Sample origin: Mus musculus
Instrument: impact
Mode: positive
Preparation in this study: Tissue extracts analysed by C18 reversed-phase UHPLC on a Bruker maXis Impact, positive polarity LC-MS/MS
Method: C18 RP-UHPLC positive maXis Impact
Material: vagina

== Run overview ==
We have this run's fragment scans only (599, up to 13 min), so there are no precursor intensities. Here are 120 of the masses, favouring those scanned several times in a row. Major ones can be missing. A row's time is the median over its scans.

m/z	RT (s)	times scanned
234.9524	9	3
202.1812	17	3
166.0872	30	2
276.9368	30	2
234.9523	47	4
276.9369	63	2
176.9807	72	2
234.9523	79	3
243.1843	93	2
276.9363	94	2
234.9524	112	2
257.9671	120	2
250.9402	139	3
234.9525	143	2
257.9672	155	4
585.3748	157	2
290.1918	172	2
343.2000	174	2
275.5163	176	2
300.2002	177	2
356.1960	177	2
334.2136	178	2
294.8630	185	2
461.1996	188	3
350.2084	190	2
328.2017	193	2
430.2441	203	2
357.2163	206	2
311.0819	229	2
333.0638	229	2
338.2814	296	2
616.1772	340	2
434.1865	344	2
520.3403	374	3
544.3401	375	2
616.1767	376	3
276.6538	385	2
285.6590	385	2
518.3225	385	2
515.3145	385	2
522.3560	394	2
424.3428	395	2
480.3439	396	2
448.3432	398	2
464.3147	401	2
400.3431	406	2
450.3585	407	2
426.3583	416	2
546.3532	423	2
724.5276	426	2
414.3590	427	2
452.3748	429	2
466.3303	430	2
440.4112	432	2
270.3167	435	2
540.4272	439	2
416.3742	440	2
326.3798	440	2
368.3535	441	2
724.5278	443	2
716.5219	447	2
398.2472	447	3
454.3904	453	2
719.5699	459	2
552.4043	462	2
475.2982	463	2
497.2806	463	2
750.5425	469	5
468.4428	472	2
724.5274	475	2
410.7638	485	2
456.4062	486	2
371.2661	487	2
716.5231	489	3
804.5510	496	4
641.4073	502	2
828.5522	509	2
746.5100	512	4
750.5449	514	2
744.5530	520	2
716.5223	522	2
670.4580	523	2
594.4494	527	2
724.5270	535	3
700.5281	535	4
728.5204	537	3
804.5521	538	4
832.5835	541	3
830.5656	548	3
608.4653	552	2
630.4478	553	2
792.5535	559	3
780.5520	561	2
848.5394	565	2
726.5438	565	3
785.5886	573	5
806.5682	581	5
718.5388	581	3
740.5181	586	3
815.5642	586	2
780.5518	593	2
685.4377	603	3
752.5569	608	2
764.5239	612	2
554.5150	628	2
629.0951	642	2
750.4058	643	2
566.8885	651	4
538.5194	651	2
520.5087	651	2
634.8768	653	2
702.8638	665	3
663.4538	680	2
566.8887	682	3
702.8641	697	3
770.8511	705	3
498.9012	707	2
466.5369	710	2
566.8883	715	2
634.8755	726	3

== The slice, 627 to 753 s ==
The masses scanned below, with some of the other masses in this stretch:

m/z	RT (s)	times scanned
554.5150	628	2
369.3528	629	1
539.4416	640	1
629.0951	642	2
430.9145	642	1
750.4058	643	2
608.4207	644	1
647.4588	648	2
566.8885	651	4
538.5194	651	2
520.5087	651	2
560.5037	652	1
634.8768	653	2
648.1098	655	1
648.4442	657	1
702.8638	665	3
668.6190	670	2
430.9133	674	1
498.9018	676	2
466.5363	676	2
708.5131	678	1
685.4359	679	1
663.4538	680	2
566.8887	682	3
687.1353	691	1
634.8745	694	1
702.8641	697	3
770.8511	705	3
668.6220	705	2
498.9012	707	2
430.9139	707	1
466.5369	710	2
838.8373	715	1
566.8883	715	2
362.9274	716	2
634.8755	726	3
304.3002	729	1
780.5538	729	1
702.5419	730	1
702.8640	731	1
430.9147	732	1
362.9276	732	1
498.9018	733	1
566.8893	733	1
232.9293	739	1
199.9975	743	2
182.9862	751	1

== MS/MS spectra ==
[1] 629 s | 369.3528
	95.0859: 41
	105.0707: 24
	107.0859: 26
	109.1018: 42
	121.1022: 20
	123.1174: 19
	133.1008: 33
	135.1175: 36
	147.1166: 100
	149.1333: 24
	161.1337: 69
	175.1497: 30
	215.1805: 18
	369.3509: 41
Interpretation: The ion is C27H45+. Confidence 1.00. Class: Steroids and steroid derivatives.
Peaks:
369.3509 C27H45+ (precursor)
215.1805 C16H23+
175.1497 C13H19+
161.1337 C12H17+
149.1333 C11H17+
147.1166 C11H15+
135.1175 C10H15+
133.1008 C10H13+
123.1174 C9H15+
121.1022 C9H13+
109.1018 C8H13+
107.0859 C8H11+
105.0707 C8H9+
95.0859 C7H11+

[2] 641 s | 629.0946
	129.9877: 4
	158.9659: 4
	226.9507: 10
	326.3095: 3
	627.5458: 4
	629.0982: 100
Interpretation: Likely inorganic or metal-containing ion. A better scan would help confirm this. Confidence 0.78.

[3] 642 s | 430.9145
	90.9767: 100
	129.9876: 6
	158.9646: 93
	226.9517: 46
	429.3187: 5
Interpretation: Likely salt cluster ion. Confidence 0.84.

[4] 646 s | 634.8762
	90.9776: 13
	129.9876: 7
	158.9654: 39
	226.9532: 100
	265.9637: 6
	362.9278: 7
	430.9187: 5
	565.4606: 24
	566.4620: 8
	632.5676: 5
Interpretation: Likely salt cluster ion. Confidence 0.80.

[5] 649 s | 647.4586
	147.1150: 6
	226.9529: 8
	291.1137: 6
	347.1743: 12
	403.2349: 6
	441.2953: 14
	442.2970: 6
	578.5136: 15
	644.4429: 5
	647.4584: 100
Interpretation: The ion is C42H64O3P+. A better scan would help confirm this.

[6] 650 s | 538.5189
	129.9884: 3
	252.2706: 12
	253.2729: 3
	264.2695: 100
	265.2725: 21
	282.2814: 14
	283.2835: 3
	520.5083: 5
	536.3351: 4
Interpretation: Fragments are those of a ceramide. Mass fits Cer 18:1;O2/16:0, C34H67NO3, as [M+H]+. Double-bond positions are not determined.
Peaks:
520.5083 C34H66NO2+ (loss of H2O)
282.2814 C18H36NO+
264.2695 C18H34N+
252.2706 C17H34N+

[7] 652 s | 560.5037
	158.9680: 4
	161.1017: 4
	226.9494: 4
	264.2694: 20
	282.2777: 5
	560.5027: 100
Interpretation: Elutes with scan 6, and the two masses fit one molecule, C34H67NO3, as [M+H]+ there and [M+Na]+ here. Likely the lipid Cer 34:1;O2 (C34H67NO3, [M+Na]+). This ion alone may not settle the call. Confidence 0.73.
Peaks:
560.5027 C34H67NNaO3+ (precursor)
264.2694 C18H34N+

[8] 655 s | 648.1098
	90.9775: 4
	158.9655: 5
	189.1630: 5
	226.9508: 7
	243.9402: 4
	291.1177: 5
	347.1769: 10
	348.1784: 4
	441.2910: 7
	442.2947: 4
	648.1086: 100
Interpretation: Likely inorganic or metal-containing ion. A better scan would help confirm this. Confidence 0.78.

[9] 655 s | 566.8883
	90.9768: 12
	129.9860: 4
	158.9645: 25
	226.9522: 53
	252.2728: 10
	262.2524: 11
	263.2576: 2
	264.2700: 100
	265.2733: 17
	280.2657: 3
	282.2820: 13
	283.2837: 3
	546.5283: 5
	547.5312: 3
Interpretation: Likely salt cluster ion. A better scan would help confirm this. Confidence 0.69.

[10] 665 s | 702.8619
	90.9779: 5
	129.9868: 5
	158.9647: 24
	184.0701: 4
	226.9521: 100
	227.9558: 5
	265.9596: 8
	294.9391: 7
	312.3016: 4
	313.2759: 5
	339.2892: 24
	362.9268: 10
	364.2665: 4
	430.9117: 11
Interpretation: Likely salt cluster ion. A better scan would help confirm this. Confidence 0.77.

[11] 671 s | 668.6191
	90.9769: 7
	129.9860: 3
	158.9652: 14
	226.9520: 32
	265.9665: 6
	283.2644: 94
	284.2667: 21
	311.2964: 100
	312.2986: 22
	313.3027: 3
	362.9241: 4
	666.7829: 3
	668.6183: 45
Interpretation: Tentative composition C41H82NO5+.
Peaks:
668.6183 C41H82NO5+ (precursor)
311.2964 C20H39O2+
283.2644 C18H35O2+

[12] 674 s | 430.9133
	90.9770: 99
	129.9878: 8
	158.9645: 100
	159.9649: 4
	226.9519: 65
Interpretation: Likely salt cluster ion. Confidence 0.80.

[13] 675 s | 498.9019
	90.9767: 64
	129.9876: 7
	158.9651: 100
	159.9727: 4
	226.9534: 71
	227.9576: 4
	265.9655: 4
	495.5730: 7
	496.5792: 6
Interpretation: Likely salt cluster ion. Confidence 0.96.

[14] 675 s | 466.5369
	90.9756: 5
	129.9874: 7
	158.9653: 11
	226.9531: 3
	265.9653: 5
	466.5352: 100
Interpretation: Likely inorganic or metal-containing ion. Confidence 0.80.

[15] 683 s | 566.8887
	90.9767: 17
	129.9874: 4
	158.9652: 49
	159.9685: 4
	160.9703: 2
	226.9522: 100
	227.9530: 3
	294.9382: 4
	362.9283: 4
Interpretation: Likely salt cluster ion. Confidence 0.80.

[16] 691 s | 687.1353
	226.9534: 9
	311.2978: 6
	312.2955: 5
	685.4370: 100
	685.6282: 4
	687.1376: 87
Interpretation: Likely inorganic or metal-containing ion. A better scan would help confirm this. Confidence 0.76.

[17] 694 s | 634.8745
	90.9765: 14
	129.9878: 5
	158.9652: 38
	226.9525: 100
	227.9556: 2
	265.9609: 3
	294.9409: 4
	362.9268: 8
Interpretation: Likely salt cluster ion. Confidence 0.80.

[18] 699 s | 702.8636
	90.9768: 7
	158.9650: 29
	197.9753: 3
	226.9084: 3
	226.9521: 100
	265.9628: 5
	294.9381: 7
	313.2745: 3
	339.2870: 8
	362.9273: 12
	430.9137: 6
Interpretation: Likely salt cluster ion. A better scan would help confirm this. Confidence 0.64.

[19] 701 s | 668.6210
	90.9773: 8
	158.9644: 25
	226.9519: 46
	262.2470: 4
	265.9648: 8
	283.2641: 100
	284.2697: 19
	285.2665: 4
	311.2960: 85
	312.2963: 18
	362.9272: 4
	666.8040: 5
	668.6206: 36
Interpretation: Tentative composition C41H82NO5+.
Peaks:
668.6206 C41H82NO5+ (precursor)
311.2960 C20H39O2+
283.2641 C18H35O2+

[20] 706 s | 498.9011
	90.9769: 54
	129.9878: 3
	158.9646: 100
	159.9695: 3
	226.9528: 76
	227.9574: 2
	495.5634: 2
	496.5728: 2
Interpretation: Likely salt cluster ion. Confidence 0.96.

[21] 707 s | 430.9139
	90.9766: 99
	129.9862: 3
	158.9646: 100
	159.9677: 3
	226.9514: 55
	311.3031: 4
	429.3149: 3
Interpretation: Likely salt cluster ion. Confidence 0.80.

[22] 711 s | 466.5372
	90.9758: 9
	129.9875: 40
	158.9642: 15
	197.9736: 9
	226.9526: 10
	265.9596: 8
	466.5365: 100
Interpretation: Likely inorganic or metal-containing ion. Confidence 0.80.

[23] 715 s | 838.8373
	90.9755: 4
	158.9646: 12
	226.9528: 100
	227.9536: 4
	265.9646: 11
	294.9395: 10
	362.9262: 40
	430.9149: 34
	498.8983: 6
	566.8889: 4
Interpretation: Likely salt cluster ion. Confidence 0.89.

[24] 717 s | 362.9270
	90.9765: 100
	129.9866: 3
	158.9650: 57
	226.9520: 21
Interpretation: Likely salt cluster ion. Confidence 0.80.

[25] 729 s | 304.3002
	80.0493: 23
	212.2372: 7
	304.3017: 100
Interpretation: Tentatively Cetylpyridinium, CCCCCCCCCCCCCCCC[n+]1ccccc1 or a related isomer (C21H38N, [M]+). Confidence 0.66. Class: Pyridines and derivatives.
Peaks:
304.3017 C21H38N+ (precursor)
212.2372 C14H30N+ (loss of C7H8)
80.0493 C5H6N+

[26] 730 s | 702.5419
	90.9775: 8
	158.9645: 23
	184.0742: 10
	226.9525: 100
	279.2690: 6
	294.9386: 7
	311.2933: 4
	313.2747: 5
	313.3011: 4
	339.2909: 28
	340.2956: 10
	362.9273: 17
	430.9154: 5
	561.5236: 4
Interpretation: The ion is C39H77NO7P+. Some main peaks are unassigned, so the spectrum may be mixed.

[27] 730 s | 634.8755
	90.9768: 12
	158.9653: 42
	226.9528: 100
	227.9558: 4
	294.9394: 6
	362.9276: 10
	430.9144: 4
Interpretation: Likely salt cluster ion. Confidence 0.80.

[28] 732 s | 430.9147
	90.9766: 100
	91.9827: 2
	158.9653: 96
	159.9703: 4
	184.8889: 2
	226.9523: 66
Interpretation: Likely salt cluster ion. Confidence 0.84.

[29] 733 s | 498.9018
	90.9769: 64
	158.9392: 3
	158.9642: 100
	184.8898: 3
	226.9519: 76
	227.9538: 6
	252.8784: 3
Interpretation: Likely salt cluster ion. Confidence 0.96.

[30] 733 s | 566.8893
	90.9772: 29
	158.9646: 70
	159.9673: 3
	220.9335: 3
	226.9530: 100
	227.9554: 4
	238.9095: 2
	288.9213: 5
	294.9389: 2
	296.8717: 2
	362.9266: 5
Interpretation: Likely salt cluster ion. Confidence 0.80.

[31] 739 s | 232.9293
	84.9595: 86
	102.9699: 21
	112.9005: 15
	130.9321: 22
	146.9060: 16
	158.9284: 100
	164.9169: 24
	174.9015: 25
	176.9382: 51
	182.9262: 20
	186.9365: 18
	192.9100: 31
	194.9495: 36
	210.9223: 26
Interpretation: Likely inorganic or metal-containing ion. Confidence 0.80.

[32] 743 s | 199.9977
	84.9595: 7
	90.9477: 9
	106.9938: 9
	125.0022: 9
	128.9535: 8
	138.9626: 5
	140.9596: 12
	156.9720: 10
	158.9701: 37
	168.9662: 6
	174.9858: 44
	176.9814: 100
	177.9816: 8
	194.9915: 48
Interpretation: Likely inorganic or metal-containing ion. Confidence 0.80.

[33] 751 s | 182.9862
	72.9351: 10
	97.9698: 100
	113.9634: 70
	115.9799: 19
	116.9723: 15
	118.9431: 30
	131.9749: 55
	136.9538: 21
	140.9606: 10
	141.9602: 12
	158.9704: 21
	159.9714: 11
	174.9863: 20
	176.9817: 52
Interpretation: Likely inorganic or metal-containing ion. Confidence 0.80.

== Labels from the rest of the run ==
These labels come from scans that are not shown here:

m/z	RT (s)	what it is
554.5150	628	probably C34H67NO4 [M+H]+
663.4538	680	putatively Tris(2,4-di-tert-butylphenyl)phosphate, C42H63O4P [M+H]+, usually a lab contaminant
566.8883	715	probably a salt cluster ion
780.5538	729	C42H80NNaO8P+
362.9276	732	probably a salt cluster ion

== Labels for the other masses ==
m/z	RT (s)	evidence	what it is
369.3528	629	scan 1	C27H45+
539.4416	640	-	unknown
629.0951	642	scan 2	probably an inorganic or metal-containing ion
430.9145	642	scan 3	probably a salt cluster ion
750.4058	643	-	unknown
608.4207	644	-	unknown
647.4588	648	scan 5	probably C42H64O3P+
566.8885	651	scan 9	probably a salt cluster ion
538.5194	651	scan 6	Cer 18:1;O2/16:0, C34H67NO3 [M+H]+
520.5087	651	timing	probably [M+H-H2O]+ of the molecule that gives 538.5194 (Cer 18:1;O2/16:0)
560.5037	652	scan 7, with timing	probably [M+Na]+ of the molecule that gives 538.5194 (Cer 18:1;O2/16:0)
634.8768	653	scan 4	probably a salt cluster ion
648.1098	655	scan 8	probably an inorganic or metal-containing ion
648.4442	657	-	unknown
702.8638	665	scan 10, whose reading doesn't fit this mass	unknown
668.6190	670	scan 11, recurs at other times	tentatively C41H82NO5+ (perhaps background, or a peak's tail)
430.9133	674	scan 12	probably a salt cluster ion
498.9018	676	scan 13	probably a salt cluster ion
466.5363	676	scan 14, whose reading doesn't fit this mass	unknown
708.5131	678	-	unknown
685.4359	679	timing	probably [M+Na]+ of the molecule that gives 663.4538 (putatively Tris(2,4-di-tert-butylphenyl)phosphate), usually a lab contaminant
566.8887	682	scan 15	probably a salt cluster ion
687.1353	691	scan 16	probably an inorganic or metal-containing ion
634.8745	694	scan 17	probably a salt cluster ion
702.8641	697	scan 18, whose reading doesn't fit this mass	unknown
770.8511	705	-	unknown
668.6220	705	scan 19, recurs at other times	tentatively C41H82NO5+ (perhaps background, or a peak's tail)
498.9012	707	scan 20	probably a salt cluster ion
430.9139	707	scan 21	probably a salt cluster ion
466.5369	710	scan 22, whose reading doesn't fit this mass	unknown
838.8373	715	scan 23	probably a salt cluster ion
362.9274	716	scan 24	probably a salt cluster ion
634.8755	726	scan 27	probably a salt cluster ion
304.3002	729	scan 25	tentatively Cetylpyridinium or an isomer, C21H38N [M]+, usually a lab contaminant
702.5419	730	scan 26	probably C39H77NO7P+ (the spectrum may be mixed)
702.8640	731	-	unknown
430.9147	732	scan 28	probably a salt cluster ion
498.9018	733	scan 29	probably a salt cluster ion
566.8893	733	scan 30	probably a salt cluster ion
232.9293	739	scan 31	probably an inorganic or metal-containing ion
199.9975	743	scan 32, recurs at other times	probably an inorganic or metal-containing ion (perhaps background, or a peak's tail)
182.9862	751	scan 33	probably an inorganic or metal-containing ion

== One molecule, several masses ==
- At 651 s, 3 masses probably come from one molecule, Cer 18:1;O2/16:0 (C34H67NO3): 538.5194 [M+H]+, 560.5037 [M+Na]+ and 520.5087 [M+H-H2O]+.
- At 680 s, 2 masses probably come from one molecule, putatively Tris(2,4-di-tert-butylphenyl)phosphate (C42H63O4P), usually a lab contaminant: 663.4538 [M+H]+ and 685.4359 [M+Na]+.